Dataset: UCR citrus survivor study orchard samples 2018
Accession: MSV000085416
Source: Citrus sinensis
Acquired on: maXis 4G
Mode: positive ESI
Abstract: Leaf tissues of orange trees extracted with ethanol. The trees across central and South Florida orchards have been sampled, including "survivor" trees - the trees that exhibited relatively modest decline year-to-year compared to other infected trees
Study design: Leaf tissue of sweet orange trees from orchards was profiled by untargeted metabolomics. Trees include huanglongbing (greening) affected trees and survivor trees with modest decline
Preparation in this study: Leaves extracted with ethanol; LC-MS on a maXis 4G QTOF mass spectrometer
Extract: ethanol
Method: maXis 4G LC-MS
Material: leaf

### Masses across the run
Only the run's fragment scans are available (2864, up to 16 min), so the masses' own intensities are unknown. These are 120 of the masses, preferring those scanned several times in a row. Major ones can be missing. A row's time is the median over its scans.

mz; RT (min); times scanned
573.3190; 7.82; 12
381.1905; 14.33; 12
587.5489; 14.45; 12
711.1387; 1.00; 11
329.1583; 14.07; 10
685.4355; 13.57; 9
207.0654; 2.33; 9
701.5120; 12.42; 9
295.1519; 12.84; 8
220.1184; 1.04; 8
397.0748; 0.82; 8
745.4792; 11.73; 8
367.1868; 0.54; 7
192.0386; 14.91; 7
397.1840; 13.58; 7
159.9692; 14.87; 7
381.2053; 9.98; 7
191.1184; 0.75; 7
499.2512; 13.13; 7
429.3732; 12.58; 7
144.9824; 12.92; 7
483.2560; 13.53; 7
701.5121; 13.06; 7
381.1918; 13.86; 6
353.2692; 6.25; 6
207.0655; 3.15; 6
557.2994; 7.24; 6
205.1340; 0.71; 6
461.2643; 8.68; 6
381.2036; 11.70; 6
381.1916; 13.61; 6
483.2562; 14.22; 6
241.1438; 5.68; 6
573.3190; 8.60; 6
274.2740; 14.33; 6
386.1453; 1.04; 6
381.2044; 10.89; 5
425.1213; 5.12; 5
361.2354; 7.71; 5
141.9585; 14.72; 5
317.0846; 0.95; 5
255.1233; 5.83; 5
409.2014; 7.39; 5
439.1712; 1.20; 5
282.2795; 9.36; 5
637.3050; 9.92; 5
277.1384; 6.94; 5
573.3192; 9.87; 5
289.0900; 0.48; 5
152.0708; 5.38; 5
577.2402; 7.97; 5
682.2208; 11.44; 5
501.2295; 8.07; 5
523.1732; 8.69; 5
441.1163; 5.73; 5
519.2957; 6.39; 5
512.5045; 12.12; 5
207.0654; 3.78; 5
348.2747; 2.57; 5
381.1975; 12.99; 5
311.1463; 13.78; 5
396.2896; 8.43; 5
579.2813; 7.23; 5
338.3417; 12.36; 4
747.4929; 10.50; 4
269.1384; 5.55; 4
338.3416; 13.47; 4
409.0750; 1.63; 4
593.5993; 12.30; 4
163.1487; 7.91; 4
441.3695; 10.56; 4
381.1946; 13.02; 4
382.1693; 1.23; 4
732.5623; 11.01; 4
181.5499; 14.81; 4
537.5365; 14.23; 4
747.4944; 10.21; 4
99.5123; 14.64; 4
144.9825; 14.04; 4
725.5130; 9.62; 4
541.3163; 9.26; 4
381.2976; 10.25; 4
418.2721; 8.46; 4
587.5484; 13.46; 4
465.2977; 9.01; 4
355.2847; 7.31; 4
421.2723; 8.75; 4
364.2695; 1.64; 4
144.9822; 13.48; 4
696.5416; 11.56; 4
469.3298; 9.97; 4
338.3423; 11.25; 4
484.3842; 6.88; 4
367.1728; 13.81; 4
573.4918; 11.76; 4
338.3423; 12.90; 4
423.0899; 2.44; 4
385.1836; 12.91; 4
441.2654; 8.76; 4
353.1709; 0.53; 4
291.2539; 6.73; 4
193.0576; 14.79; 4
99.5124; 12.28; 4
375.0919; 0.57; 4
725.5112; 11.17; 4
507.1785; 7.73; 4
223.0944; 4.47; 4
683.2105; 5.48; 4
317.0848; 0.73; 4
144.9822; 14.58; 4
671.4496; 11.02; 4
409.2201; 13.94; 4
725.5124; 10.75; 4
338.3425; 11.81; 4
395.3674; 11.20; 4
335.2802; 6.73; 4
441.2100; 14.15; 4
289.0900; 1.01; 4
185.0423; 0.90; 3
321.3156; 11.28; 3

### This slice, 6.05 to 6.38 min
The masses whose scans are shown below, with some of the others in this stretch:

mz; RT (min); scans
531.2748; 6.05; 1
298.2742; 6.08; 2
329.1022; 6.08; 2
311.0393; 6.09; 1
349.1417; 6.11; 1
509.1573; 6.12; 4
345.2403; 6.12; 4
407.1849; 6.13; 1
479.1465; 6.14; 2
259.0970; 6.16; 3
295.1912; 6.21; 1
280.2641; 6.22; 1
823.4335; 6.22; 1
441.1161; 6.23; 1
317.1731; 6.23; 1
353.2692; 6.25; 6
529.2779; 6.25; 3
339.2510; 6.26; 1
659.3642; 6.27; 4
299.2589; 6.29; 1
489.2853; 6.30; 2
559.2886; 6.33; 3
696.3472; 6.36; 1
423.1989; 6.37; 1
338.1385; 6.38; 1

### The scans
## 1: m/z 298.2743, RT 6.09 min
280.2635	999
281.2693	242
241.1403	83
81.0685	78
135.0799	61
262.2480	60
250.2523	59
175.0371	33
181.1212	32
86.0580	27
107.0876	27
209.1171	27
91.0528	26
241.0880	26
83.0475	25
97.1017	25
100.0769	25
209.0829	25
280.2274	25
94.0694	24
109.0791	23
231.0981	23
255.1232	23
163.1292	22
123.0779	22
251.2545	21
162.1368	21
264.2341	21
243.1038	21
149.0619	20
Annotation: The ion is C18H36NO2+. This scan alone may not settle the call.
Annotated peaks: 280.2635 C18H34NO+; 250.2523 C17H32N+; 135.0799 C9H11O+

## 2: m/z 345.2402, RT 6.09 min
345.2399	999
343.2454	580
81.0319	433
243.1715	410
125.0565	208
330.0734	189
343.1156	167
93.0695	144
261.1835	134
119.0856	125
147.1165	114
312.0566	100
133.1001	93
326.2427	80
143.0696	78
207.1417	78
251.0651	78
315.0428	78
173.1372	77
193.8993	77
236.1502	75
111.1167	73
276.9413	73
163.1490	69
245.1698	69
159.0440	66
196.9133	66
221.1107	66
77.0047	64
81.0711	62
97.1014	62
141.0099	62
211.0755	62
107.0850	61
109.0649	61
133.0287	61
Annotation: Likely formula C20H34O3 ([M+Na]+, ion C20H34NaO3+).

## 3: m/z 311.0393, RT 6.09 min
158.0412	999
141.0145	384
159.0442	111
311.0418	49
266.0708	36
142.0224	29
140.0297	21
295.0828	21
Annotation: Best structure, with high confidence: Diflubenzuron, O=C(NC(=O)c1c(F)cccc1F)Nc1ccc(Cl)cc1 (C14H9ClF2N2O2, [M+H]+). Likely class: Benzene and substituted derivatives.
Ranked candidates for C14H9ClF2N2O2 [M+H]+: Diflubenzuron, O=C(NC(=O)c1c(F)cccc1F)Nc1ccc(Cl)cc1, p=90%; something else, p=10%
Annotated peaks: 311.0418 C14H10ClF2N2O2+ (precursor); 158.0412 C7H6F2NO+ (*NC(=O)c1c(F)cccc1F)

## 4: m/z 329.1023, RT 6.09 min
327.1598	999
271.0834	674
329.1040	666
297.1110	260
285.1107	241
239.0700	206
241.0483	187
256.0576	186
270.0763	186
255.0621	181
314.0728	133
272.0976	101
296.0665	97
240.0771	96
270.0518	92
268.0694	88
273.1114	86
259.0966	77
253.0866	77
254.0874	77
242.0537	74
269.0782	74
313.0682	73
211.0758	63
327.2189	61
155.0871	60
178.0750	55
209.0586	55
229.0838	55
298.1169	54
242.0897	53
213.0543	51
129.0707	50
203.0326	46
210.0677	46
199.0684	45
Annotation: The ion is C18H17O6+. This scan alone may not settle the call. Much of the strong signal is not assigned to this ion.

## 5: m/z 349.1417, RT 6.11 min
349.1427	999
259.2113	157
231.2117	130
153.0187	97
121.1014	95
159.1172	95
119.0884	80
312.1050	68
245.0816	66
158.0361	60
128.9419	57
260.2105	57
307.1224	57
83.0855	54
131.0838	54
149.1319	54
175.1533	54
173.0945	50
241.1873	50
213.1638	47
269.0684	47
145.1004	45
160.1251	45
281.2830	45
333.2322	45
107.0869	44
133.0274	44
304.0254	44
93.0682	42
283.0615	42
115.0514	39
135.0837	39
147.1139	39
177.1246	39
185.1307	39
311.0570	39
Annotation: Tentative composition C20H22NaO4+. This ion alone may not settle the call.

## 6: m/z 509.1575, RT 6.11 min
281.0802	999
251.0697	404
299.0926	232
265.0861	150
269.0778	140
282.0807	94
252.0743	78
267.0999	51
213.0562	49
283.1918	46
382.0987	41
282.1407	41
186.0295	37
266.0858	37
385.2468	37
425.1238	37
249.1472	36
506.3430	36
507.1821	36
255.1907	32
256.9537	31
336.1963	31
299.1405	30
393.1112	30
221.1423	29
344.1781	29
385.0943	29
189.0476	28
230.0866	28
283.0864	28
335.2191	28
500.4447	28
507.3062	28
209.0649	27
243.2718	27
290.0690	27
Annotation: Reads as metal adduct ion.

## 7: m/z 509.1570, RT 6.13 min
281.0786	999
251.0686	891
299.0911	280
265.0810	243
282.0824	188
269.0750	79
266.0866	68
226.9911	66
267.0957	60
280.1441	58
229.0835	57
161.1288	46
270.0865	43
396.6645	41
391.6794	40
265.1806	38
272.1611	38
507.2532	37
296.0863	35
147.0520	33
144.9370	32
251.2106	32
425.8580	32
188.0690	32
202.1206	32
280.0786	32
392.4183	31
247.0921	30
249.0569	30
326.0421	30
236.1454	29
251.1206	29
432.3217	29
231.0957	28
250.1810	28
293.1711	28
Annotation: Reads as metal adduct ion.

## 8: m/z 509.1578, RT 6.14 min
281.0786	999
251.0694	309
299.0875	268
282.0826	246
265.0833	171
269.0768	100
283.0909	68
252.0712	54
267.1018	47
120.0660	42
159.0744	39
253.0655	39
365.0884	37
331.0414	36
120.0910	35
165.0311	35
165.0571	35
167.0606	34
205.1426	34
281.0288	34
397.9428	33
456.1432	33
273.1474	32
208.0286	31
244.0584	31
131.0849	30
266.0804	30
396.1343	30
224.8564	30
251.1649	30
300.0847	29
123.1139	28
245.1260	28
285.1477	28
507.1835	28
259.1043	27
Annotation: Reads as metal adduct ion.

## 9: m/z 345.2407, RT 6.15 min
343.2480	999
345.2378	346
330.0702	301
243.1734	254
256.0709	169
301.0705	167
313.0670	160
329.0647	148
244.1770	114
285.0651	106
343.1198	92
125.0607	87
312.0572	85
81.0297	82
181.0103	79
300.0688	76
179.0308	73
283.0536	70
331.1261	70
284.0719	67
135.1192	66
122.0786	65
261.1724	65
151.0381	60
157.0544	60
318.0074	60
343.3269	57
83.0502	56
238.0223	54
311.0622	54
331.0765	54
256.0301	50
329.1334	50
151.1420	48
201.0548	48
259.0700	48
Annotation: Tentative composition C20H34NaO3+. This scan alone may not settle the call.

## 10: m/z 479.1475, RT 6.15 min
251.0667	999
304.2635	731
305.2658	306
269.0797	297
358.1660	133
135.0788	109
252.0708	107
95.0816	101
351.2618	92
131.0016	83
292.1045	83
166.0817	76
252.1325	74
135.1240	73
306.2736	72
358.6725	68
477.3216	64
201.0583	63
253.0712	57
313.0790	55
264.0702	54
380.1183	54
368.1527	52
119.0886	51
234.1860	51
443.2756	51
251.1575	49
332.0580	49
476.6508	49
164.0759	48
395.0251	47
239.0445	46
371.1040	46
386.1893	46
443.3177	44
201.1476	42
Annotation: The ion is C28H24NaO6+. This scan alone may not settle the call.

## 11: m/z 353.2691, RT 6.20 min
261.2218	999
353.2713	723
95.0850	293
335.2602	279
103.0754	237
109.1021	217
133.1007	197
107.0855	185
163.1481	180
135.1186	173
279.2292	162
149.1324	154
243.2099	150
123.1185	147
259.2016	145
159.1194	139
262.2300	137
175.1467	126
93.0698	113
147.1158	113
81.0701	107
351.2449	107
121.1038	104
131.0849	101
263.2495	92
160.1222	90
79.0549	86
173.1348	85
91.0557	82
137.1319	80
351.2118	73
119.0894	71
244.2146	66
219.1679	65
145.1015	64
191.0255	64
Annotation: Tentative formulas, best first: C21H37O4+, score 0.94. Top candidate: [M+H]+ of C21H36O4. Assuming C21H37O4+: fragments: 261.2218 C18H29O+, 243.2099 C18H27+, 163.1481 C12H19+, 149.1324 C11H17+, 145.1015 C11H13+, 137.1319 C10H17+, 133.1007 C10H13+, 131.0849 C10H11+, 109.1021 C8H13+, 107.0855 C8H11+, 103.0754 C5H11O2+, 95.0850 C7H11+, 93.0698 C7H9+, 81.0701 C6H9+, 79.0549 C6H7+. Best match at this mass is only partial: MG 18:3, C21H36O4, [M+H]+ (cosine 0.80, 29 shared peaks).

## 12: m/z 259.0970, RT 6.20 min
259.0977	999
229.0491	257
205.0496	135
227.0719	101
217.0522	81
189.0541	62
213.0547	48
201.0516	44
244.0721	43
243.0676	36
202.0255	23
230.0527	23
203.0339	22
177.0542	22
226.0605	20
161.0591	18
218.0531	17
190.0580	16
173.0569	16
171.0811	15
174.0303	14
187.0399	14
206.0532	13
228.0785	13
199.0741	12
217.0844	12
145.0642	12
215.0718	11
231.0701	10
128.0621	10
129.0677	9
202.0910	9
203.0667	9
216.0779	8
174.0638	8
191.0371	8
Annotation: Likely formula C15H14O4 ([M+H]+, ion C15H15O4+). Likely class: Coumarins and derivatives.
Ranked candidates for C15H14O4 [M+H]+: Xanthoxyletin, COc1c2c(cc3oc(=O)ccc13)OC(C)(C)C=C2, p=24%; 5-Methoxyseselin, COc1cc2c(c3oc(=O)ccc13)C=CC(C)(C)O2, p=7%; something else, p=69%
Annotated peaks: 259.0977 C15H15O4+ (precursor); 244.0721 C14H12O4+•; 229.0491 C13H9O4+; 213.0547 C13H9O3+; 205.0496 C11H9O4+; 203.0339 C11H7O4+; 189.0541 C11H9O3+; 187.0399 C11H7O3+; 177.0542 C10H9O3+; 171.0811 C12H11O+; 161.0591 C10H9O2+; 145.0642 C10H9O+

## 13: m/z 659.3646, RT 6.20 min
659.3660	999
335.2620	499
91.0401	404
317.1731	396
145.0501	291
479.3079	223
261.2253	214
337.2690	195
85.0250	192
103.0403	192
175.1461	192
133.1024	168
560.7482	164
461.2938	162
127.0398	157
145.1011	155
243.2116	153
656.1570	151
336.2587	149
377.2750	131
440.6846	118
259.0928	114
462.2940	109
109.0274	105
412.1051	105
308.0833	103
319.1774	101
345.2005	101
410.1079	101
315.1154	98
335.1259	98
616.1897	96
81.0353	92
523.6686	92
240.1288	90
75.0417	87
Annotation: The ion is C33H55O13+. This scan alone may not settle the call.

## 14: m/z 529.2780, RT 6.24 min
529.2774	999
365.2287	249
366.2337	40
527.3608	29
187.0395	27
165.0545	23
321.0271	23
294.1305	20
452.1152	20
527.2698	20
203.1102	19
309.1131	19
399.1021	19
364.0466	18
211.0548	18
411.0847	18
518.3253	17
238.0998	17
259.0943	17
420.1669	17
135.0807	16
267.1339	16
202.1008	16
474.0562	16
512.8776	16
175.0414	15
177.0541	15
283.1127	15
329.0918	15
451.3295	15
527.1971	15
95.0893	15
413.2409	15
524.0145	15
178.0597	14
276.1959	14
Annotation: Tentative composition C28H42NaO8+.
Annotated peaks: 529.2774 C28H42NaO8+ (precursor); 365.2287 C19H34NaO5+; 283.1127 C21H15O+; 259.0943 C13H16NaO4+; 187.0395 C11H7O3+; 177.0541 C10H9O3+; 165.0545 C9H9O3+; 135.0807 C9H11O+

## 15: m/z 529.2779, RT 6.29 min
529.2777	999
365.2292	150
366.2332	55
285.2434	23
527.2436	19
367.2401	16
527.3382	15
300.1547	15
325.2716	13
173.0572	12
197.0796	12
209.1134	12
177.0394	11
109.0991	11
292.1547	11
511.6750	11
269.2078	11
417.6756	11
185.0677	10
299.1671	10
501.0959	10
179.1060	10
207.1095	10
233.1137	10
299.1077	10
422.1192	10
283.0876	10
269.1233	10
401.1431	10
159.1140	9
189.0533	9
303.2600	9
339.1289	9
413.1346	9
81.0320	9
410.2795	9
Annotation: Tentative composition C28H42NaO8+.
Annotated peaks: 529.2777 C28H42NaO8+ (precursor); 365.2292 C19H34NaO5+; 285.2434 C17H33O3+; 269.2078 C14H30NaO3+; 269.1233 C10H21O8+; 179.1060 C11H15O2+; 177.0394 C6H9O6+; 173.0572 C9H10NaO2+; 81.0320 C3H6NaO+

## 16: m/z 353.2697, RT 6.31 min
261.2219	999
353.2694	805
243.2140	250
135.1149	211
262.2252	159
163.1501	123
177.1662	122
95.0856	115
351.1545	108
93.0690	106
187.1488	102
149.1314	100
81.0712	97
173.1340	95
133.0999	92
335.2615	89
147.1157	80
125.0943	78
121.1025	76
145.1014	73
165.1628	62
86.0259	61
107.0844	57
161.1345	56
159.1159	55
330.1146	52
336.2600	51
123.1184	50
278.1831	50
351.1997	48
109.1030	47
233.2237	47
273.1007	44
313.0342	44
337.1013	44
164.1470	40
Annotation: The ion is C21H37O4+.
Annotated peaks: 353.2694 C21H37O4+ (precursor); 261.2219 C18H29O+; 187.1488 C14H19+; 145.1014 C11H13+; 95.0856 C7H11+; 93.0690 C7H9+

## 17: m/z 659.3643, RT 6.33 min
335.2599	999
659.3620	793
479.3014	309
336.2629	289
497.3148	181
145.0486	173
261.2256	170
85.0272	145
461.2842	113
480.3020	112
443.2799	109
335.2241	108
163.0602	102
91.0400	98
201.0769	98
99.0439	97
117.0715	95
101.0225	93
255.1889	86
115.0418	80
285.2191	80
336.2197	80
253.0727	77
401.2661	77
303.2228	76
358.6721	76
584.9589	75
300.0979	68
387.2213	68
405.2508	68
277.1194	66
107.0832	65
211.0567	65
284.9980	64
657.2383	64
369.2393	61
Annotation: The ion is C33H55O13+. This scan alone may not settle the call.
Annotated peaks: 659.3620 C33H55O13+ (precursor); 479.3014 C27H43O7+; 387.2213 C16H35O10+; 335.2599 C21H35O3+; 201.0769 C9H13O5+; 163.0602 C6H11O5+; 101.0225 C4H5O3+; 99.0439 C5H7O2+; 91.0400 C3H7O3+

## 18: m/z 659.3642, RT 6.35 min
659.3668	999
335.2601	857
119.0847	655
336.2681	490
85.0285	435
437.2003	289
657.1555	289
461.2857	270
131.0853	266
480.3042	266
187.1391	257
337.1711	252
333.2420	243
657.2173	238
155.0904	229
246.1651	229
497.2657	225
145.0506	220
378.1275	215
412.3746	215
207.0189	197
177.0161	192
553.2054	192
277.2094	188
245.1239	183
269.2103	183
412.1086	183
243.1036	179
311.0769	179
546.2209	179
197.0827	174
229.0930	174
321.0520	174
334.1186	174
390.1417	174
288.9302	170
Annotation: The ion is C33H55O13+. This scan alone may not settle the call.

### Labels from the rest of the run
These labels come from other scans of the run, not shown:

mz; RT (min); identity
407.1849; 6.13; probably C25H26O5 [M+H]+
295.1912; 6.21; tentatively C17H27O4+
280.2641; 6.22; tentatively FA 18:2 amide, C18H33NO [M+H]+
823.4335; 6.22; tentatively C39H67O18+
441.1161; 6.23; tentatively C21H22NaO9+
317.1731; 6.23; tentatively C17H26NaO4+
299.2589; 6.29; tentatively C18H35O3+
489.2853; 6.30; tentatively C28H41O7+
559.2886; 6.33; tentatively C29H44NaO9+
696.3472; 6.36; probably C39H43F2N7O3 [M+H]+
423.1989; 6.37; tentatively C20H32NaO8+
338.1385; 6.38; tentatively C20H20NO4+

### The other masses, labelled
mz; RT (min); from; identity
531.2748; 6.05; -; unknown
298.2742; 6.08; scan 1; probably C18H36NO2+
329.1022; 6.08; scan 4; probably C18H17O6+ (the spectrum may be mixed)
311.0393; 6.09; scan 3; Diflubenzuron, C14H9ClF2N2O2 [M+H]+
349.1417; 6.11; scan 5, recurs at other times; tentatively C20H22NaO4+ (perhaps background, or a peak's tail)
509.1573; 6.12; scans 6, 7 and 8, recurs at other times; probably a metal adduct ion (perhaps background, or a peak's tail)
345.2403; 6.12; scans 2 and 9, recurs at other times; probably C20H34O3 [M+Na]+ (perhaps background, or a peak's tail)
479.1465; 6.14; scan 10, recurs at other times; probably C28H24NaO6+ (perhaps background, or a peak's tail)
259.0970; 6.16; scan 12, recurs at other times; probably C15H14O4 [M+H]+ (perhaps background, or a peak's tail)
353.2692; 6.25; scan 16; C21H37O4+
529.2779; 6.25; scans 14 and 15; tentatively C28H42NaO8+
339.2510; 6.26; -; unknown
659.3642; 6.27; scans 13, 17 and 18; probably C33H55O13+